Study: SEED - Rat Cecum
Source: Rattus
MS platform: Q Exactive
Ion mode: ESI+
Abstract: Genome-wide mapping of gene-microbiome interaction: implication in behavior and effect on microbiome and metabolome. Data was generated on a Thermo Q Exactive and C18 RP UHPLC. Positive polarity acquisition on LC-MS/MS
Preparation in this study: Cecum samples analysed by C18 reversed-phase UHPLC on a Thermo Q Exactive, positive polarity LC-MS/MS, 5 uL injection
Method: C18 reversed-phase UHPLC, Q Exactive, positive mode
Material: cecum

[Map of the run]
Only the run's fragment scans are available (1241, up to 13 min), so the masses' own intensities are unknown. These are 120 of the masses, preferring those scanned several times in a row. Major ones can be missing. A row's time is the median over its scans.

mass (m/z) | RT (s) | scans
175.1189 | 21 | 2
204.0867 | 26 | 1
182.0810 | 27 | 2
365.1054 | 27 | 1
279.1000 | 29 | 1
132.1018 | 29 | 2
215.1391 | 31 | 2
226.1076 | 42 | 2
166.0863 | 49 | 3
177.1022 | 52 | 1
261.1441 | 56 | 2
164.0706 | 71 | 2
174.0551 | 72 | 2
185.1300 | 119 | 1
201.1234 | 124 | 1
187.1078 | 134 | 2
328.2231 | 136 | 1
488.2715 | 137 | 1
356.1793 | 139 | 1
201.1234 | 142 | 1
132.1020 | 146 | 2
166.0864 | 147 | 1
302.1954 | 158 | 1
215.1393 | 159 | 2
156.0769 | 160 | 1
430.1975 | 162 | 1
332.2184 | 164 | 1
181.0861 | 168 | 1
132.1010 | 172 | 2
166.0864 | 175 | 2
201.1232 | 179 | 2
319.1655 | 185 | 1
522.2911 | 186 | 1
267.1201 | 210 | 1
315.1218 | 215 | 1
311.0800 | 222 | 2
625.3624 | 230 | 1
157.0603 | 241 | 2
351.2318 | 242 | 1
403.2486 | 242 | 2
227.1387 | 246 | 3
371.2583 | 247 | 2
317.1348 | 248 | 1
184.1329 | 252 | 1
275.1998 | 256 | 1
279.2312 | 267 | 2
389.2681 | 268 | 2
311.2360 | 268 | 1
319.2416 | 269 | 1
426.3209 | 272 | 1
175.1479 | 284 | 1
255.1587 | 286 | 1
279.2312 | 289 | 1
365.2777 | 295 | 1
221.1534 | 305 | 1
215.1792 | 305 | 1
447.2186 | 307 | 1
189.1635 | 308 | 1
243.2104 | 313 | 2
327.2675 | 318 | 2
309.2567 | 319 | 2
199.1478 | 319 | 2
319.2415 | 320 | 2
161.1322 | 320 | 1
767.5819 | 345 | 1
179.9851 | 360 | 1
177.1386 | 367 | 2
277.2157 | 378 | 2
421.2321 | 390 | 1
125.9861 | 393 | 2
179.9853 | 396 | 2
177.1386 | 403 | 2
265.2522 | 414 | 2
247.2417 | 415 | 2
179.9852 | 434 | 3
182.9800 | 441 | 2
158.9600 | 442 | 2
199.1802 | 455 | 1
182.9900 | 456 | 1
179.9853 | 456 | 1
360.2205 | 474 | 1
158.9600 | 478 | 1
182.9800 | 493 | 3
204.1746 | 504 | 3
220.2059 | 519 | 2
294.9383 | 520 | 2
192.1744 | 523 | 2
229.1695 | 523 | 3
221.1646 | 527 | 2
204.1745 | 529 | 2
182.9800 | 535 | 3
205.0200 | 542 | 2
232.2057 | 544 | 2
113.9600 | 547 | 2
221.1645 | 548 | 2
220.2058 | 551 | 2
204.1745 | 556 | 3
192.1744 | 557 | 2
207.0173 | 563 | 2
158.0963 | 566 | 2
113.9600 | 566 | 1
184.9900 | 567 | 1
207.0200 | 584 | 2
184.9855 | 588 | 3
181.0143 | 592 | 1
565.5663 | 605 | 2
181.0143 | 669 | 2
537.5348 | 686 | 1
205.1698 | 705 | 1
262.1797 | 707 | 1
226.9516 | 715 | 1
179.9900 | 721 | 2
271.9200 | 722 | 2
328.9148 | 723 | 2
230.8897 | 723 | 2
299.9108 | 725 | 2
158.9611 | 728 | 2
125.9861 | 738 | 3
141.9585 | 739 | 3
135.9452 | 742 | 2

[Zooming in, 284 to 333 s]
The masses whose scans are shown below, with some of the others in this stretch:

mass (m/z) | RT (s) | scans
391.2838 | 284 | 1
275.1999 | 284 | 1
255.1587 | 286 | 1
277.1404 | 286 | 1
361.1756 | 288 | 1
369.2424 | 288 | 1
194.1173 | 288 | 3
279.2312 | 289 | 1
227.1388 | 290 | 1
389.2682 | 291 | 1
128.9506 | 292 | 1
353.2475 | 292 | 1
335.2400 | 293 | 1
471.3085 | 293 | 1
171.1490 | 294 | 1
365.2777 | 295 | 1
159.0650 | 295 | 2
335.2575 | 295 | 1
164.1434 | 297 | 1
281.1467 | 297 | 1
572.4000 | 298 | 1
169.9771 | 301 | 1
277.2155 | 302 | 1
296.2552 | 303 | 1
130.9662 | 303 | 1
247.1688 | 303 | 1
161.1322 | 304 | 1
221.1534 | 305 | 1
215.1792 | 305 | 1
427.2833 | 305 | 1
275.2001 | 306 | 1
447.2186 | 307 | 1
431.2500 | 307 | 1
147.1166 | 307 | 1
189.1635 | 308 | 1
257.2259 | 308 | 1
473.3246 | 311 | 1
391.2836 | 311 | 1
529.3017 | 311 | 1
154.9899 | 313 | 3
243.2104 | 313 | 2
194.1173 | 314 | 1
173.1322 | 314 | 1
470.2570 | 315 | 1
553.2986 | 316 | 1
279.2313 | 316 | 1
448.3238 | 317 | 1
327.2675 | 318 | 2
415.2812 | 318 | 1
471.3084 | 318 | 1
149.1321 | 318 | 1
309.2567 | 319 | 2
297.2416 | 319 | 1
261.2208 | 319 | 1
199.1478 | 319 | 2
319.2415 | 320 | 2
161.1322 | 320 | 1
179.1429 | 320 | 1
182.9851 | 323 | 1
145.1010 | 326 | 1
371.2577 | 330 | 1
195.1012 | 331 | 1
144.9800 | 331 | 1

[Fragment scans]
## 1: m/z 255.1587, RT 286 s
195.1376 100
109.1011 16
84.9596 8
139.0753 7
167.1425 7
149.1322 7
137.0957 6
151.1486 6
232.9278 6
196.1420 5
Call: Ion C14H23O4+, likely [M+H]+ of C14H22O4; structure open. Estimated probability 0.89.

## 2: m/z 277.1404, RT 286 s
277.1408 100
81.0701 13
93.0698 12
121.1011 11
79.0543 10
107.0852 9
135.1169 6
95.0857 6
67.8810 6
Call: Elutes with scan 1, and together they fit one molecule, C14H22O4, as [M+H]+ there and [M+Na]+ here. So this ion is probably C14H22NaO4+.

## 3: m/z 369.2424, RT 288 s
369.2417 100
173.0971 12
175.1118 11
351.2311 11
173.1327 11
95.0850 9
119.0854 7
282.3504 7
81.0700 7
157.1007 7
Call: Fragments: 351.2311 C24H31O2+, 175.1118 C12H15O+, 173.1327 C13H17+, 119.0854 C9H11+, 95.0850 C7H11+, 81.0700 C6H9+. Best ion formula, uncertain: C24H33O3+. Estimated probability 0.74.
Candidates for C24H32O3 [M+H]+, with the chance of each: COC1=CC2=CCC3C(CCC4(C)C3C3CC3C43CCC(=O)O3)C2(C)CC1, p=0.08 | CC(=O)C1=C2C=CC3C4(C)CCC(=O)C(C)(C)C4CCC3(C)C2(C)CC1=O, p=0.03 | none of these, p=0.89

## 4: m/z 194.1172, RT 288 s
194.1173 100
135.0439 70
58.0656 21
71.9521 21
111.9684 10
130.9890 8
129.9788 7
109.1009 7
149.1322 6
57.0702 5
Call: Fragment formulas: 135.0439 C8H7O2+, 109.1009 C8H13+, 58.0656 C3H8N+. Ion C11H16NO2+, likely [M]+ of C11H16NO2; structure open. Estimated probability 0.79.
Candidates for C11H16NO2 [M]+, with the chance of each: (4-carboxyphenyl)methyl-trimethylazanium, C[N+](C)(C)Cc1ccc(C(=O)O)cc1, p=0.48 | (3-carboxyphenyl)methyl-trimethylazanium, C[N+](C)(C)Cc1cccc(C(=O)O)c1, p=0.03 | none of these, p=0.49

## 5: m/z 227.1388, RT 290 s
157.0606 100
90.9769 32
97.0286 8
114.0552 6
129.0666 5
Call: Assigned product ions: 157.0606 C6H9N2O3+, 129.0666 C5H9N2O2+, 114.0552 C5H8NO2+, 97.0286 C5H5O2+. Likely pentobarbital, CCCC(C)C1(CC)C(=O)NC(=O)NC1=O (C11H18N2O3, [M+H]+). Estimated probability 0.75.
Candidates for C11H18N2O3 [M+H]+, with the chance of each: pentobarbital, CCCC(C)C1(CC)C(=O)NC(=O)NC1=O, p=0.75 | 5-ethyl-5-pentan-3-yl-1,3-diazinane-2,4,6-trione, CCC(CC)C1(CC)C(=O)NC(=O)NC1=O, p=0.05 | none of these, p=0.20

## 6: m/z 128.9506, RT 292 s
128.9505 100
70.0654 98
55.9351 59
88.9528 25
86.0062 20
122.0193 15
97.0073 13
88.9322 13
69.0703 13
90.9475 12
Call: Reads as iron adduct ion (FeC2H3NO2+). This scan alone may not settle the call. Estimated probability 0.95.

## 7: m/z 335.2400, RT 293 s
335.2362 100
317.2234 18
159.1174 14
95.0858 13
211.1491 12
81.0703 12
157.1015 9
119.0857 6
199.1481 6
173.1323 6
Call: By mass alone: 173.1323 C13H17+, 159.1174 C12H15+, 119.0857 C9H11+, 95.0858 C7H11+, 81.0703 C6H9+.

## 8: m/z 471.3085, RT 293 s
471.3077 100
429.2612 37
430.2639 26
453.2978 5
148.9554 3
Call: Best ion formula, uncertain: C27H44NaO5+. This scan alone may not settle the call. Estimated probability 0.87.

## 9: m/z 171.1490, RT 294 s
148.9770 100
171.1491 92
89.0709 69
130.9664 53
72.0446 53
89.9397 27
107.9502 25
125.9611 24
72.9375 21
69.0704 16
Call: Best ion formula, uncertain: C9H19N2O+.

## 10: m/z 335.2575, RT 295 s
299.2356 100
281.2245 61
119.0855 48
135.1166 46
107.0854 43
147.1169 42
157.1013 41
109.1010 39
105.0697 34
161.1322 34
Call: [M+H]+ of C21H34O3; a weak lead is 11-Keto-pregnanediol, CC(O)C1CCC2C3CCC4CC(O)CCC4(C)C3C(=O)CC12C or something close to it. Estimated probability 0.62. Likely class: Steroids and steroid derivatives.
Candidates for C21H34O3 [M+H]+, with the chance of each: 11-Keto-pregnanediol, CC(O)C1CCC2C3CCC4CC(O)CCC4(C)C3C(=O)CC12C, p=0.11 | none of these, p=0.89

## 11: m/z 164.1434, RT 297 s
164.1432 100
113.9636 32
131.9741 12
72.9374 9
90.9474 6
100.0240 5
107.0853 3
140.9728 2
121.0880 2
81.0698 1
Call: The ion is C11H18N+. This scan alone may not settle the call.

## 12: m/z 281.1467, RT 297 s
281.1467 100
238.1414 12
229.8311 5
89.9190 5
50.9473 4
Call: Ion C12H22N2NaO4+, likely [M+Na]+ of C12H22N2O4; structure open.

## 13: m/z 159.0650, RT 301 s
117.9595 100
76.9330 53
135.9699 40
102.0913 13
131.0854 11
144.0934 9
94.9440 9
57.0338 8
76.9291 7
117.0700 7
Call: Likely inorganic or metal-containing ion. Estimated probability 0.80.

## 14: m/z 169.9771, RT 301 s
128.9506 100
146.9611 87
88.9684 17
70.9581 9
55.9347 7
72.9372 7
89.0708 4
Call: Likely inorganic or metal-containing ion. Estimated probability 0.80.

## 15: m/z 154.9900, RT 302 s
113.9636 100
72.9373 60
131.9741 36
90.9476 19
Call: Likely inorganic or metal-containing ion. Estimated probability 0.80.

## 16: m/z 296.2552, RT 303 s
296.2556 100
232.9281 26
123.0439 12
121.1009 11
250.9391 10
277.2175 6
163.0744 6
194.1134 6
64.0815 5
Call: Likely inorganic or metal-containing ion. This scan alone may not settle the call. Estimated probability 0.78.

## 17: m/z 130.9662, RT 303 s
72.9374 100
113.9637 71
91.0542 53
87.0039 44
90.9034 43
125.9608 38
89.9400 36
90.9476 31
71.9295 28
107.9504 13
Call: Likely inorganic or metal-containing ion. Estimated probability 0.80.

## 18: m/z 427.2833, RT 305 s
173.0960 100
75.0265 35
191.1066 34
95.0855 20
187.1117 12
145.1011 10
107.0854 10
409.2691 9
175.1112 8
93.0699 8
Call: Best ion formula, uncertain: C27H39O4+. Estimated probability 0.54.

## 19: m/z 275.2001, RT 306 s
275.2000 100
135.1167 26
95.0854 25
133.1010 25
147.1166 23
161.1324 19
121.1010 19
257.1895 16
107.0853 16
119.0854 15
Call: Precursor loses H2O to 257.1895. By mass alone: 161.1324 C12H17+, 147.1166 C11H15+, 135.1167 C10H15+, 133.1010 C10H13+, 95.0854 C7H11+.

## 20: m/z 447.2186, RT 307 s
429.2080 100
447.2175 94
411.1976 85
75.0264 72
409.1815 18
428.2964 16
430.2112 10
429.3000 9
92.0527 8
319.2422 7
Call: Candidate ion formulas, none certain: C25H35O5S+ 0.53. Assuming C25H35O5S+: assigned product ions: 429.2080 C25H33O4S+, 411.1976 C25H31O3S+. Precursor loses H2O to 429.2080, 2 H2O to 411.1976.

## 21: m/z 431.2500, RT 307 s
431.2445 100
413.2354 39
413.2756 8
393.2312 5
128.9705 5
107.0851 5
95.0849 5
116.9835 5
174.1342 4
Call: By mass alone: 174.1342 C6H16N5O+, 107.0851 C8H11+, 95.0849 C7H11+.

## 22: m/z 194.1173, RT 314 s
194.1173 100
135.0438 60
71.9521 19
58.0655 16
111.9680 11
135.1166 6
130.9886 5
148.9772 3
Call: Ion C11H16NO2+, likely [M]+ of C11H16NO2; structure open. Estimated probability 0.80.
Candidates for C11H16NO2 [M]+, with the chance of each: (4-carboxyphenyl)methyl-trimethylazanium, C[N+](C)(C)Cc1ccc(C(=O)O)cc1, p=0.48 | (3-carboxyphenyl)methyl-trimethylazanium, C[N+](C)(C)Cc1cccc(C(=O)O)c1, p=0.03 | none of these, p=0.49

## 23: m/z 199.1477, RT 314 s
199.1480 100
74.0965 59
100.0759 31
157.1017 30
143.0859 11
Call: The ion is C15H19+. This scan alone may not settle the call.

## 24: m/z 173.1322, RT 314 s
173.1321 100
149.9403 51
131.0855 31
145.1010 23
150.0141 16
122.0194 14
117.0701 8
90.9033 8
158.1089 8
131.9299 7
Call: Fragment formulas: 145.1010 C11H13+, 131.0855 C10H11+, 117.0701 C9H9+. The ion is C13H17+.

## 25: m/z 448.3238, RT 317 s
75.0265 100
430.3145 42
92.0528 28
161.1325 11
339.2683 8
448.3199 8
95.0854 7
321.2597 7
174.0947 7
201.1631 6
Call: Assigned ions: 430.3145 C27H44NOS+, 339.2683 C24H35O+, 161.1325 C12H17+, 95.0854 C7H11+, 92.0528 C3H10NS+, 75.0265 C3H7S+. Best ion formula, uncertain: C27H46NO2S+. Estimated probability 0.58.
Candidates for C27H47NO3S [M+H-H2O]+, with the chance of each: CSCCNC(=O)CCC(C)C1CCC2C3C(O)CC4CC(O)CCC4(C)C3CCC12C, p=0.41 | CSCCNC(=O)CCC(C)C1CCC2C3CCC4CC(O)CCC4(C)C3CC(O)C12C, p=0.05 | none of these, p=0.54

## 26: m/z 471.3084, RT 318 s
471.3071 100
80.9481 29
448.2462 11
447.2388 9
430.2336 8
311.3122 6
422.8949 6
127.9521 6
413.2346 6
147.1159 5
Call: Best ion formula, uncertain: C27H44NaO5+. This scan alone may not settle the call.

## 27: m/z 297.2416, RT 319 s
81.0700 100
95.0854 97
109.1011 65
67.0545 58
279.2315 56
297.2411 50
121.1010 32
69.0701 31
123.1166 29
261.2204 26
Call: Tentatively the lipid FA 18:1;O2 (C18H34O4, [M+H-H2O]+). Estimated probability 0.55.

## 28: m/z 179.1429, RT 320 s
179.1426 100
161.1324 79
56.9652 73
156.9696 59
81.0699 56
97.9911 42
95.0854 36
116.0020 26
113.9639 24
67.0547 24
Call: Ion C12H19O+, likely [M+H]+ of C12H18O; structure open.

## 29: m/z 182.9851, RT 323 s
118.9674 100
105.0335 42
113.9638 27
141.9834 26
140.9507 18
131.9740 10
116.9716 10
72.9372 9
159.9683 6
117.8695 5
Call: Likely inorganic or metal-containing ion. Estimated probability 0.80.

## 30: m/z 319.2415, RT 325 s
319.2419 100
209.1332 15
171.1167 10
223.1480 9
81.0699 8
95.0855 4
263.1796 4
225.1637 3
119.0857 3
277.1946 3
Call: Peaks explained: 209.1332 C16H17+, 171.1167 C13H15+. Best ion formula, uncertain: C24H31+. Estimated probability 0.87.

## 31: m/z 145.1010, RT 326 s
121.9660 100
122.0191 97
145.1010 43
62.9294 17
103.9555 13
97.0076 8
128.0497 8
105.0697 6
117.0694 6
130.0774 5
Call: Best ion formula, uncertain: C11H13+. Possibly formed in the source. Some main peaks are unassigned, so the spectrum may be mixed.

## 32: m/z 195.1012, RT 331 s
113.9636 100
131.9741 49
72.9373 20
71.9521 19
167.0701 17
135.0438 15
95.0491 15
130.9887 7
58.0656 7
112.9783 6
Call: Assigned product ions: 167.0701 C9H11O3+, 135.0438 C8H7O2+, 95.0491 C6H7O+. Ion C11H15O3+, likely [M+H]+ of C11H14O3; structure open. Some main peaks are unassigned, so the spectrum may be mixed.

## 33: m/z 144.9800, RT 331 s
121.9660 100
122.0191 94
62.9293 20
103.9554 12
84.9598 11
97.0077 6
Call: Likely inorganic or metal-containing ion. Estimated probability 0.80.

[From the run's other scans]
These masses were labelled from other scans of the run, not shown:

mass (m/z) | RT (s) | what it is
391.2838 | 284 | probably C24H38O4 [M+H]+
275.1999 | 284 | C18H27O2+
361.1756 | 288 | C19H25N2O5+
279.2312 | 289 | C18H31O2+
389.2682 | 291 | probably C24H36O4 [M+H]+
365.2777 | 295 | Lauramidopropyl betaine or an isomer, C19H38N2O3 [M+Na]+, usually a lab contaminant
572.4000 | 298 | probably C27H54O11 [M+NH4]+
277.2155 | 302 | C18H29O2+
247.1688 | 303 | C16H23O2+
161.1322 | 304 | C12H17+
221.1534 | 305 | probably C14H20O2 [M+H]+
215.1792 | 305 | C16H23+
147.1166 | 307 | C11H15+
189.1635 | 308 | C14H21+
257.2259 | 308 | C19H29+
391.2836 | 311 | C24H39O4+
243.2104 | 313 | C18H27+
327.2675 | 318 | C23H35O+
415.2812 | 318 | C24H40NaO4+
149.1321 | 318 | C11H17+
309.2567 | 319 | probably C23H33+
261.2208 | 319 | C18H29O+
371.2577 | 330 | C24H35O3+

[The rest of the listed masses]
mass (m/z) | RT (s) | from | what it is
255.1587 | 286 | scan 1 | probably C14H22O4 [M+H]+
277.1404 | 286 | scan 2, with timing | probably [M+Na]+ of the molecule that gives 255.1587 (C14H22O4)
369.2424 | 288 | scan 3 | tentatively C24H33O3+
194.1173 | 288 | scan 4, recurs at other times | probably C11H16NO2 [M]+ (perhaps background, or a peak's tail)
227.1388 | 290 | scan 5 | likely pentobarbital, C11H18N2O3 [M+H]+
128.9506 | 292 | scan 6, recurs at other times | probably an iron adduct ion (perhaps background, or a peak's tail)
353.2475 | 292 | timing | probably [M+H-2H2O]+ of the molecule that gives 389.2682 (C24H36O4)
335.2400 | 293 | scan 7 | unknown
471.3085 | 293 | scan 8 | tentatively C27H44NaO5+
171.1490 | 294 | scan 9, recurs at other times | tentatively C9H19N2O+ (perhaps background, or a peak's tail)
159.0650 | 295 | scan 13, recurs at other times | probably an inorganic or metal-containing ion (perhaps background, or a peak's tail)
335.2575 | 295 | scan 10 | tentatively 11-Keto-pregnanediol or an isomer, C21H34O3 [M+H]+
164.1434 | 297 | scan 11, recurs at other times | probably C11H18N+ (perhaps background, or a peak's tail)
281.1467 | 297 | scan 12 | probably C12H22N2O4 [M+Na]+
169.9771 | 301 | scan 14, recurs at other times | probably an inorganic or metal-containing ion (perhaps background, or a peak's tail)
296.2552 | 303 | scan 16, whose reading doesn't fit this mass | unknown
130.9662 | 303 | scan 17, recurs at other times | probably an inorganic or metal-containing ion (perhaps background, or a peak's tail)
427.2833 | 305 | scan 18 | tentatively C27H39O4+
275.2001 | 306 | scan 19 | unknown
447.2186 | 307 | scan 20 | unknown
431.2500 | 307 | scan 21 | unknown
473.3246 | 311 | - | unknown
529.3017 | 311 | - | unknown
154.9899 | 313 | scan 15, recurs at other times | probably an inorganic or metal-containing ion (perhaps background, or a peak's tail)
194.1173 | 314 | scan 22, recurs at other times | probably C11H16NO2 [M]+ (perhaps background, or a peak's tail)
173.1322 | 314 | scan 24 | probably C13H17+
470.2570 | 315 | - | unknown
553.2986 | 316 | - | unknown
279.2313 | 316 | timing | probably [M+H-2H2O]+ of the molecule that gives 297.2416 (tentatively FA 18:1;O2)
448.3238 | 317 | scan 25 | tentatively C27H46NO2S+
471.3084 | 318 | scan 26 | tentatively C27H44NaO5+
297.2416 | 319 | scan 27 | tentatively FA 18:1;O2, C18H34O4 [M+H-H2O]+
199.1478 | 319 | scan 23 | probably C15H19+
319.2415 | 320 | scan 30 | tentatively C24H31+
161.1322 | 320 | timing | probably [M+H-H2O]+ of the molecule that gives 179.1429 (C12H18O)
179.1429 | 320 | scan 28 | probably C12H18O [M+H]+
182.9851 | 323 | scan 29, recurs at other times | probably an inorganic or metal-containing ion (perhaps background, or a peak's tail)
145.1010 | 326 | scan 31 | tentatively C11H13+ (the spectrum may be mixed)
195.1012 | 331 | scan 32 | probably C11H14O3 [M+H]+ (the spectrum may be mixed)
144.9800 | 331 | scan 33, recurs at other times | probably an inorganic or metal-containing ion (perhaps background, or a peak's tail)

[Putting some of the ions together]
- At 286 s, 2 masses probably come from one molecule, C14H22O4: 255.1587 [M+H]+ and 277.1404 [M+Na]+.
- At 291 s, 2 masses probably come from one molecule, C24H36O4: 389.2682 [M+H]+ and 353.2475 [M+H-2H2O]+.
- At 319 s, 2 masses probably come from one molecule, tentatively FA 18:1;O2 (C18H34O4): 297.2416 [M+H-H2O]+ and 279.2313 [M+H-2H2O]+.
- At 320 s, 2 masses probably come from one molecule, C12H18O: 179.1429 [M+H]+ and 161.1322 [M+H-H2O]+.